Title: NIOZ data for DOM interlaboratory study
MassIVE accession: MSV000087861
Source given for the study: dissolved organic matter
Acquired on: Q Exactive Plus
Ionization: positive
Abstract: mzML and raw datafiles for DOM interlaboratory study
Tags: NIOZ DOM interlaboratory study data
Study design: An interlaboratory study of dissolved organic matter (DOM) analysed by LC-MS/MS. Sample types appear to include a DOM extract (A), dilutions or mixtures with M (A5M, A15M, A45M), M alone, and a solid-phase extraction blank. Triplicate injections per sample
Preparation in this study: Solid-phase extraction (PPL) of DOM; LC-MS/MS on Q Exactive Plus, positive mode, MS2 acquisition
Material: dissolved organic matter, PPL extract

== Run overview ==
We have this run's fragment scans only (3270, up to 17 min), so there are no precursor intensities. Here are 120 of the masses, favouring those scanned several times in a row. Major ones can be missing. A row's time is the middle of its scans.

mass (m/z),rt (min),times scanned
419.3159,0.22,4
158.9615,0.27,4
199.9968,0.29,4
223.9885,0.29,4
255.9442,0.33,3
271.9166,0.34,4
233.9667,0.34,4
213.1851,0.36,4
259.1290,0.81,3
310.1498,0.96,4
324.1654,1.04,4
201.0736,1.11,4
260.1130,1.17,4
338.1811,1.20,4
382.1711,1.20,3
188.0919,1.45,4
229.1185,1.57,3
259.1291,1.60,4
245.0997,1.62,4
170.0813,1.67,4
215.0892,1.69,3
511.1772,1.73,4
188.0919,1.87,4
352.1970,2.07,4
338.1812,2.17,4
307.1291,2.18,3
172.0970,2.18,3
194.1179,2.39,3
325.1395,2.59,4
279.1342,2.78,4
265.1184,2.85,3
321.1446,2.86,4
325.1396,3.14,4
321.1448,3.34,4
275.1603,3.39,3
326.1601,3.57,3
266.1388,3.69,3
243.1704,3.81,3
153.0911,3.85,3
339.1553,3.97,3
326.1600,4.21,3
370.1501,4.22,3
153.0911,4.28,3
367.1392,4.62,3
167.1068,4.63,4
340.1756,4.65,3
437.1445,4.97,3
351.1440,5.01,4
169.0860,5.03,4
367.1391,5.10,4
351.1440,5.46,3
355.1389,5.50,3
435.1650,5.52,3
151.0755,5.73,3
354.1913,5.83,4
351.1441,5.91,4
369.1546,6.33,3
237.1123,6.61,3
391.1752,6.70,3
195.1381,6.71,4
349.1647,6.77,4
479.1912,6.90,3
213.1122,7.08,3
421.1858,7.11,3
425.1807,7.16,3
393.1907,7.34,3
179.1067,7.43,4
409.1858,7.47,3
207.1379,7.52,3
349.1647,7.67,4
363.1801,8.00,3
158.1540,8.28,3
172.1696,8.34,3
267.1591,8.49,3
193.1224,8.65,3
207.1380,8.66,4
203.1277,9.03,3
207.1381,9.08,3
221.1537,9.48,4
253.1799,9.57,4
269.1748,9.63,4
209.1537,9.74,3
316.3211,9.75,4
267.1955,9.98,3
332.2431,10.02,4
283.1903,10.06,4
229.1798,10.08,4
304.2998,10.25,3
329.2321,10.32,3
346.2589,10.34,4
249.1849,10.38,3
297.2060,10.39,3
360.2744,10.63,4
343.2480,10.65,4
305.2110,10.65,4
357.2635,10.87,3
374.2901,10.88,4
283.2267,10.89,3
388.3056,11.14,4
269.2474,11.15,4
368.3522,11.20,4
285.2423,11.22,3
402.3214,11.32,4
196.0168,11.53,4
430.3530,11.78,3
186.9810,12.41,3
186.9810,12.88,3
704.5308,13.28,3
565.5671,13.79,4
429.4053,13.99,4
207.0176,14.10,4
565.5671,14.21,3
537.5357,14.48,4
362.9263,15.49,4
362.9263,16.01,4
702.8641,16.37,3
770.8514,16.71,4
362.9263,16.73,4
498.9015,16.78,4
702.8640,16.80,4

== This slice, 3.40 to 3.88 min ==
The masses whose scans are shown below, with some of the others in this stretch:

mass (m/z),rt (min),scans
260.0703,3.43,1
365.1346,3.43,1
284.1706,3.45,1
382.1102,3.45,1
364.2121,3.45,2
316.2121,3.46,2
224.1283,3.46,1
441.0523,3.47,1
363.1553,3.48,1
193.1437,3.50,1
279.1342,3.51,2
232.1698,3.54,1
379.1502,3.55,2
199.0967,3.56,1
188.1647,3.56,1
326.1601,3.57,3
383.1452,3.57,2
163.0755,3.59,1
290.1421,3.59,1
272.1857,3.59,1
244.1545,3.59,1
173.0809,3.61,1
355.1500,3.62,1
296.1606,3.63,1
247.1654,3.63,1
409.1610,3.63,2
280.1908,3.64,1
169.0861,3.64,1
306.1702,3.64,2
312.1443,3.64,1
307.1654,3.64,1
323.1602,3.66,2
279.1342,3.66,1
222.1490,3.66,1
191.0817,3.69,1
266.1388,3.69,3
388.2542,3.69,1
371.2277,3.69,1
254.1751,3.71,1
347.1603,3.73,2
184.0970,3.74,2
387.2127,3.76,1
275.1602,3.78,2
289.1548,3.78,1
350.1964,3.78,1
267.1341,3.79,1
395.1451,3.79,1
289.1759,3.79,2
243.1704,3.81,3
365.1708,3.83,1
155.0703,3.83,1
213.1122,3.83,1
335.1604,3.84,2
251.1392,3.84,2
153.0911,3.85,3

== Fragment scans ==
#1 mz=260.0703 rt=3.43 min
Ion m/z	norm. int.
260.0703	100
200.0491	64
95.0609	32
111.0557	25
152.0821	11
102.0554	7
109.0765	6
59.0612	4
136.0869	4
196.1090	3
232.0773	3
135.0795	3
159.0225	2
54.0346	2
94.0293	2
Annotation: Assigned ions: 200.0491 C7H10N3O2S+, 152.0821 C7H10N3O+, 111.0557 C5H7N2O+, 95.0609 C5H7N2+. Ion C9H14N3O4S+, likely [M+H]+ of C9H13N3O4S; structure open. Likely class: Carboxylic acids and derivatives.

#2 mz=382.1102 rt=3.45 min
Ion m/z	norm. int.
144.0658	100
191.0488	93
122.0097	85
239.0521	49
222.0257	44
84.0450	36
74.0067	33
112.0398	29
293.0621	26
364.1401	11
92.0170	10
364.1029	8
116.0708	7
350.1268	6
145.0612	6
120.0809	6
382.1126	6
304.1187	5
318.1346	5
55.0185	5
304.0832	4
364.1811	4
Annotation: Fragments: 239.0521 C7H15N2O3S2+, 222.0257 C7H12NO3S2+, 191.0488 C6H11N2O3S+, 144.0658 C6H10NO3+, 84.0450 C4H6NO+, 74.0067 C2H4NS+. Ion C13H24N3O6S2+, likely [M+H]+ of C13H23N3O6S2; structure open. Likely class: Carboxylic acids and derivatives.

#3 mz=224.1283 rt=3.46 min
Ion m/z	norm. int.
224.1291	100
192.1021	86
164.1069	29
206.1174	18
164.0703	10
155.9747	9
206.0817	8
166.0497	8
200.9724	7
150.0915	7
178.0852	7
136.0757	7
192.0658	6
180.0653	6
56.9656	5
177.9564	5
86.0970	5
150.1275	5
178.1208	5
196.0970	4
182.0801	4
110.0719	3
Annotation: Fragment formulas: 206.1174 C12H16NO2+, 192.1021 C11H14NO2+, 164.1069 C10H14NO+, 164.0703 C9H10NO2+. The ion is C12H18NO3+.

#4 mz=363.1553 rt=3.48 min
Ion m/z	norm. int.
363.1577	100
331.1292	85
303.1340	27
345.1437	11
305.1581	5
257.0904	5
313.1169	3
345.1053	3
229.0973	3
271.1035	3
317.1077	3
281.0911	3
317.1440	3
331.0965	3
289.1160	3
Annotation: Assigned ions: 331.1292 C17H19N2O5+, 303.1340 C16H19N2O4+. Ion C18H23N2O6+, likely [M+H]+ of C18H22N2O6; structure open.

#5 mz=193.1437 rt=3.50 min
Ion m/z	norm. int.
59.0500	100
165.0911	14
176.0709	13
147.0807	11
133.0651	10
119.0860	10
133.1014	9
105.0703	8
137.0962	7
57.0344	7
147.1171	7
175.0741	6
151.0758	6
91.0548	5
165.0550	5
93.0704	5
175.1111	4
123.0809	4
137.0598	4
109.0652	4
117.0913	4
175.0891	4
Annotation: Ion C9H21O4+, likely [M+H]+ of C9H20O4; structure open. Likely class: Organooxygen compounds.
Chance of each structure for C9H20O4 [M+H]+:
  2-[2-(2-hydroxypropoxy)propoxy]propan-1-ol, CC(O)COC(C)COC(C)CO (33%)
  3-[3-(3-hydroxypropoxy)propoxy]propan-1-ol, OCCCOCCCOCCCO (7%)
  none of these (60%)

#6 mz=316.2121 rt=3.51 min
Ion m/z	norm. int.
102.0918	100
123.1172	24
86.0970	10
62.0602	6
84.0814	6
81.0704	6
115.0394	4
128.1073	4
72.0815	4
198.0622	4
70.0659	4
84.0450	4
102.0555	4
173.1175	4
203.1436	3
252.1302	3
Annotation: Fragment formulas: 123.1172 C9H15+, 102.0918 C5H12NO+, 86.0970 C5H12N+, 62.0602 C2H8NO+. Ion C16H30NO5+, likely [M+H]+ of C16H29NO5; structure open. Likely class: Fatty Acyls.
Chance of each structure for C16H29NO5 [M+H]+:
  COC(=O)CCC(=O)OCCN1C(C)(C)CC(O)CC1(C)C (10%)
  CC1(C)CC(OC(=O)CCCC(=O)O)CC(C)(C)N1CCO (in silico) (4%)
  COC(=O)CCC(=O)OC1CC(C)(C)N(CCO)C(C)(C)C1 (in silico) (4%)
  none of these (82%)

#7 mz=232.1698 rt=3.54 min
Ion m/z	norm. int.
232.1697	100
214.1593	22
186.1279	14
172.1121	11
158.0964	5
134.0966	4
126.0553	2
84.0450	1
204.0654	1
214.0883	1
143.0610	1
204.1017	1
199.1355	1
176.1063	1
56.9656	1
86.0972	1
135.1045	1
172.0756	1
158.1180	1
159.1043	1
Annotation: Assigned ions: 214.1593 C15H20N+, 186.1279 C13H16N+, 172.1121 C12H14N+, 158.0964 C11H12N+. The ion is C15H22NO+.

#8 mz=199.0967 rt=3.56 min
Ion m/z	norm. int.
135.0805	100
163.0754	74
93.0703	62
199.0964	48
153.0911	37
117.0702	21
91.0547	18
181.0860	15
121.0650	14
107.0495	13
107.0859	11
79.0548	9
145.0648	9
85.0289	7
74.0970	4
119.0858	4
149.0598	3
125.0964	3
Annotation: Assigned ions: 163.0754 C10H11O2+, 135.0805 C9H11O+, 93.0703 C7H9+. Ion C10H15O4+, likely [M+H]+ of C10H14O4; structure open.

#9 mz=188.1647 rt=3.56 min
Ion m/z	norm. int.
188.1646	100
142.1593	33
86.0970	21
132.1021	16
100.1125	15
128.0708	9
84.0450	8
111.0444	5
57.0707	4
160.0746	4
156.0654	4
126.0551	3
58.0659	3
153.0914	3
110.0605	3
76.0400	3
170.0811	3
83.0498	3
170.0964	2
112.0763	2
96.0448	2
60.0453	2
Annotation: Ion C10H22NO2+, likely [M+H]+ of C10H21NO2; structure open. Likely class: Carboxylic acids and derivatives.
Chance of each structure for C10H21NO2 [M+H]+:
  2-(dibutylamino)acetic acid, CCCCN(CCCC)CC(=O)O (32%)
  none of these (68%)

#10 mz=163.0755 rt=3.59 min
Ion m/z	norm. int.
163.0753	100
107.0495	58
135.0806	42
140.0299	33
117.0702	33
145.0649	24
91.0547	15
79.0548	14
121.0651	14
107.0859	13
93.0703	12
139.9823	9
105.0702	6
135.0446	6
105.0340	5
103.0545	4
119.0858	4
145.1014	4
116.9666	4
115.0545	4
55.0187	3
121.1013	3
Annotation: Comes out with scan 8, and the two masses fit one molecule, C10H14O4, as [M+H]+ there and [M+H-2H2O]+ here. The ion is then C10H11O2+.

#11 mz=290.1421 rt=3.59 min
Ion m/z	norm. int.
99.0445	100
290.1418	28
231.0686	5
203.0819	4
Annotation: Fragments: 231.0686 C10H15O4S+, 99.0445 C5H7O2+. The ion is C13H24NO4S+.

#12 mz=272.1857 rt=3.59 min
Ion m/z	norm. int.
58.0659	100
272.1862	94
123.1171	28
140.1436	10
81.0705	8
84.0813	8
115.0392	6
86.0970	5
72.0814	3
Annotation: Assigned ions: 140.1436 C9H18N+, 123.1171 C9H15+, 81.0705 C6H9+, 58.0659 C3H8N+. Ion C14H26NO4+, likely [M+H]+ of C14H25NO4; structure open. Likely class: Fatty Acyls.
Chance of each structure for C14H25NO4 [M+H]+:
  COC(=O)CCC(=O)OC1CC(C)(C)NC(C)(C)C1 (25%)
  CC1(C)CC(OC(=O)CCCC(=O)O)CC(C)(C)N1 (23%)
  CC(CC(=O)OC1CC(C)(C)NC(C)(C)C1)C(=O)O (4%)
  none of these (48%)

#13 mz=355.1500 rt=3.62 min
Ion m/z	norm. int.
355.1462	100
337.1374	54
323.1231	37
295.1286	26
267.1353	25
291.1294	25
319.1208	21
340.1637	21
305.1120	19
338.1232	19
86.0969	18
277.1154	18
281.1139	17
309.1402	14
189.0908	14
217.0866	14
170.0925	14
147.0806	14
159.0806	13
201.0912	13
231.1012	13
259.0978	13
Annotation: Losses from the precursor: C2H4O2 to 295.1286. The ion is C16H23N2O7+. Another ion of the same compound would help confirm this.

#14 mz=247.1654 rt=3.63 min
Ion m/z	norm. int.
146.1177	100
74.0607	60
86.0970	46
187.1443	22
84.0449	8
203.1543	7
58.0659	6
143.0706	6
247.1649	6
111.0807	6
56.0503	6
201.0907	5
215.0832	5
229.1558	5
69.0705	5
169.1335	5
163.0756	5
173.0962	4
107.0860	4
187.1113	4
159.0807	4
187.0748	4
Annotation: Fragment formulas: 187.1443 C9H19N2O2+, 146.1177 C7H16NO2+, 86.0970 C5H12N+, 84.0449 C4H6NO+, 74.0607 C3H8NO+, 58.0659 C3H8N+. The ion is C11H23N2O4+. Likely class: Carboxylic acids and derivatives.

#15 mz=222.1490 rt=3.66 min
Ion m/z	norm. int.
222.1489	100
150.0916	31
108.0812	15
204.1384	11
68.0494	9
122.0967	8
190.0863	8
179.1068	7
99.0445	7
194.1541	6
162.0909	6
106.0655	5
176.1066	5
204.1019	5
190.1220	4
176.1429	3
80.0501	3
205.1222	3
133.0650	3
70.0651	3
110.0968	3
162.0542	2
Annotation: Fragments: 204.1384 C13H18NO+, 150.0916 C9H12NO+, 108.0812 C7H10N+, 68.0494 C4H6N+. The ion is C13H20NO2+.

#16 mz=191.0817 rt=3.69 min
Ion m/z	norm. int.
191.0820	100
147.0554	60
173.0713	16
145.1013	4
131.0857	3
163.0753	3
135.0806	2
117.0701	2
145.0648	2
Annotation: Assigned product ions: 173.0713 C10H9N2O+, 147.0554 C8H7N2O+. The ion is C10H11N2O2+.

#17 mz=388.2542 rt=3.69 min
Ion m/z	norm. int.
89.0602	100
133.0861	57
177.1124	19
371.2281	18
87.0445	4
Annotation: Assigned product ions: 133.0861 C6H13O3+, 89.0602 C4H9O2+. Octaethylene glycol, OCCOCCOCCOCCOCCOCCOCCOCCO; C16H34O9, [M+NH4]+. No standard was run. Likely class: Organooxygen compounds.
Chance of each structure for C16H34O9 [M+NH4]+:
  Octaethylene glycol, OCCOCCOCCOCCOCCOCCOCCOCCO (91%)
  none of these (9%)

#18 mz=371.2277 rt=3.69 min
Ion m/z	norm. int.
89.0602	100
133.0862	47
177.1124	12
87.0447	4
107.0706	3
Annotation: Appears at about the same time as scan 17, and the two masses fit one molecule, C16H34O9, as [M+NH4]+ there and [M+H]+ here. The ion is then C16H35O9+.

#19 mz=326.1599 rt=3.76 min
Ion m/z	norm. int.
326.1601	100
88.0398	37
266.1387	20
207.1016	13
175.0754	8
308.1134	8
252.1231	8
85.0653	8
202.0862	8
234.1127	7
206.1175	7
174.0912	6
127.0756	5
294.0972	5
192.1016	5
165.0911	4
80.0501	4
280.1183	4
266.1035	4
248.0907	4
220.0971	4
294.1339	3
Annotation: Assigned product ions: 266.1387 C14H20NO4+, 252.1231 C13H18NO4+, 207.1016 C12H15O3+, 175.0754 C11H11O2+, 88.0398 C3H6NO2+, 85.0653 C5H9O+. Ion C16H24NO6+, likely [M+H]+ of C16H23NO6; structure open. Likely class: Carboxylic acids and derivatives.

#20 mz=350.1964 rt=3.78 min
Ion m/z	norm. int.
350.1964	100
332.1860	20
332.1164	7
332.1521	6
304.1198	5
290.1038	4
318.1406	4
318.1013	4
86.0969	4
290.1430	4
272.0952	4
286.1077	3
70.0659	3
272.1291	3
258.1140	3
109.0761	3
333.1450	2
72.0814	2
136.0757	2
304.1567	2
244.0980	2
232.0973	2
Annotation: Losses from the precursor: H2O to 332.1860. Low-mass fragments fit 136.0757 C8H10NO+, 109.0761 C6H9N2+, 86.0969 C5H12N+, 72.0814 C4H10N+. Possible markers: 86.0969 (leucine or isoleucine immonium). No confident formula. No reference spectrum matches.

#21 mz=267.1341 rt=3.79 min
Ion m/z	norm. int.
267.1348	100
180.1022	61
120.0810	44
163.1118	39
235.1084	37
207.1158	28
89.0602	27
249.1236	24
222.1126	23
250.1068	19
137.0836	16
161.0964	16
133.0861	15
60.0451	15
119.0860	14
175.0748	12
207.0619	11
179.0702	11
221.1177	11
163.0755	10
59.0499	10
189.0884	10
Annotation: Assigned ions: 180.1022 C10H14NO2+, 163.1118 C11H15O+, 120.0810 C8H10N+. Ion C13H19N2O4+, likely [M+H]+ of C13H18N2O4; structure open. Likely class: Carboxylic acids and derivatives.

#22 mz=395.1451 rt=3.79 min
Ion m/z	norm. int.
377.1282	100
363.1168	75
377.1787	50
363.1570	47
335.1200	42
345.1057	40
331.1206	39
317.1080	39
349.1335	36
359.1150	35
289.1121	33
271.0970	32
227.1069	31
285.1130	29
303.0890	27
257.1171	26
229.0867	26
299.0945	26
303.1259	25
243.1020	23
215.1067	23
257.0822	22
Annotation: No confident formula. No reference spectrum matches.

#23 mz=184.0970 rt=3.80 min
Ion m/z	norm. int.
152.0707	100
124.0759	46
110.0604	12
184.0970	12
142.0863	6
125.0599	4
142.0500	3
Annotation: Fragment formulas: 152.0707 C8H10NO2+, 124.0759 C7H10NO+. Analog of Hydroxytyrosol (OCCc1ccc(O)c(O)c1); mass difference +29.0265, +CH3N. Likely C9H13NO3, observed as [M+H]+. Treat the relationship as a lead only.

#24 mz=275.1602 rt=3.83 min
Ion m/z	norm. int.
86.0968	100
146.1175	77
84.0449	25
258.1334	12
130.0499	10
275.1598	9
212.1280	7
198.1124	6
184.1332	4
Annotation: Assigned ions: 258.1334 C12H20NO5+, 146.1175 C7H16NO2+, 86.0968 C5H12N+, 84.0449 C4H6NO+. Ion C12H23N2O5+, likely [M+H]+ of C12H22N2O5; structure open. Likely class: Carboxylic acids and derivatives.
Chance of each structure for C12H22N2O5 [M+H]+:
  COC(=O)C(CC(C)C)NC(=O)CCC(N)C(=O)O (in silico) (23%)
  none of these (77%)

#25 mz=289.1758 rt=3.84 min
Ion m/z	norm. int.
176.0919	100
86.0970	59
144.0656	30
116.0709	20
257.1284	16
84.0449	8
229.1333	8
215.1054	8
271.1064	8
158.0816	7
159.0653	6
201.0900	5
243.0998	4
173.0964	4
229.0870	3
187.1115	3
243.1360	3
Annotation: Assigned product ions: 176.0919 C7H14NO4+, 86.0970 C5H12N+. Ion C13H25N2O5+, likely [M+H]+ of C13H24N2O5; structure open. Likely class: Carboxylic acids and derivatives.

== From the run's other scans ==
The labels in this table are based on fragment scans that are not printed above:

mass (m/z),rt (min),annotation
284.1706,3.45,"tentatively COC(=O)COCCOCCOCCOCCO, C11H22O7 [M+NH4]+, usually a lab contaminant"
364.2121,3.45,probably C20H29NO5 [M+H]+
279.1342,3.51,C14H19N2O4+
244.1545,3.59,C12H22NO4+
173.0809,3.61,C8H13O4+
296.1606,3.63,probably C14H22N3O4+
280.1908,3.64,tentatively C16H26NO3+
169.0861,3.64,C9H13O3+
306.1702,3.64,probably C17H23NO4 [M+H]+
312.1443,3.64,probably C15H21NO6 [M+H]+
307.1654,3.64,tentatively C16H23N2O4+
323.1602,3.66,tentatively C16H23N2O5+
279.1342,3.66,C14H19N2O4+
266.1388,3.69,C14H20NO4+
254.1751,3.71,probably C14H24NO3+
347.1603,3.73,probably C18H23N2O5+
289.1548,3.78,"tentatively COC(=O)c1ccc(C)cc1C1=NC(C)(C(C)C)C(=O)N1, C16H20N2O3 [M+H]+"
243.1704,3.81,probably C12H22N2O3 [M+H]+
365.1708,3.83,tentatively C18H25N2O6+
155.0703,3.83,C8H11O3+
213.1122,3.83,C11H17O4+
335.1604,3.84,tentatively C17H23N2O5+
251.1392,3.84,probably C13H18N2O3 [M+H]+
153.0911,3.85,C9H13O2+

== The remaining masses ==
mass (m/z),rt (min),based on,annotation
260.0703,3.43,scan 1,probably C9H13N3O4S [M+H]+
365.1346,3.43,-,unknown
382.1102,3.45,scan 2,probably C13H23N3O6S2 [M+H]+
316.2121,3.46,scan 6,probably C16H29NO5 [M+H]+
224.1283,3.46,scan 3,C12H18NO3+
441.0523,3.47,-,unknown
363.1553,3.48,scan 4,probably C18H22N2O6 [M+H]+
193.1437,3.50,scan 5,probably C9H20O4 [M+H]+
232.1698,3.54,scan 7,C15H22NO+
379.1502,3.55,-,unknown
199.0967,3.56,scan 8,probably C10H14O4 [M+H]+
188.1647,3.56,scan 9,probably C10H21NO2 [M+H]+
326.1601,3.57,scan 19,probably C16H23NO6 [M+H]+
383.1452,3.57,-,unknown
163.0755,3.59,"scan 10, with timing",probably [M+H-2H2O]+ of the molecule that gives 199.0967 (C10H14O4)
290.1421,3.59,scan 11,C13H24NO4S+
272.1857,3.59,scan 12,probably C14H25NO4 [M+H]+
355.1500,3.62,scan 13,probably C16H23N2O7+
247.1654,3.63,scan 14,C11H23N2O4+
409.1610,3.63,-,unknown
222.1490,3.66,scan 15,C13H20NO2+
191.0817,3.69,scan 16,C10H11N2O2+
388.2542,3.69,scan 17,"Octaethylene glycol, C16H34O9 [M+NH4]+, usually a lab contaminant"
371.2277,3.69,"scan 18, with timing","probably [M+H]+ of the molecule that gives 388.2542 (Octaethylene glycol), usually a lab contaminant"
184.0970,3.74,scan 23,probably C9H13NO3 [M+H]+
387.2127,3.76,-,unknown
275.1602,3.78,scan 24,probably C12H22N2O5 [M+H]+
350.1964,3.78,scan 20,unknown
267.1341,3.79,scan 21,probably C13H18N2O4 [M+H]+
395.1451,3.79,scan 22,unknown
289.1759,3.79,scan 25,probably C13H24N2O5 [M+H]+

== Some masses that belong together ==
- At 3.56 min, 2 masses probably come from one molecule, C10H14O4: 199.0967 [M+H]+ and 163.0755 [M+H-2H2O]+.
- At 3.69 min, 2 masses probably come from one molecule, Octaethylene glycol (C16H34O9), usually a lab contaminant: 388.2542 [M+NH4]+ and 371.2277 [M+H]+.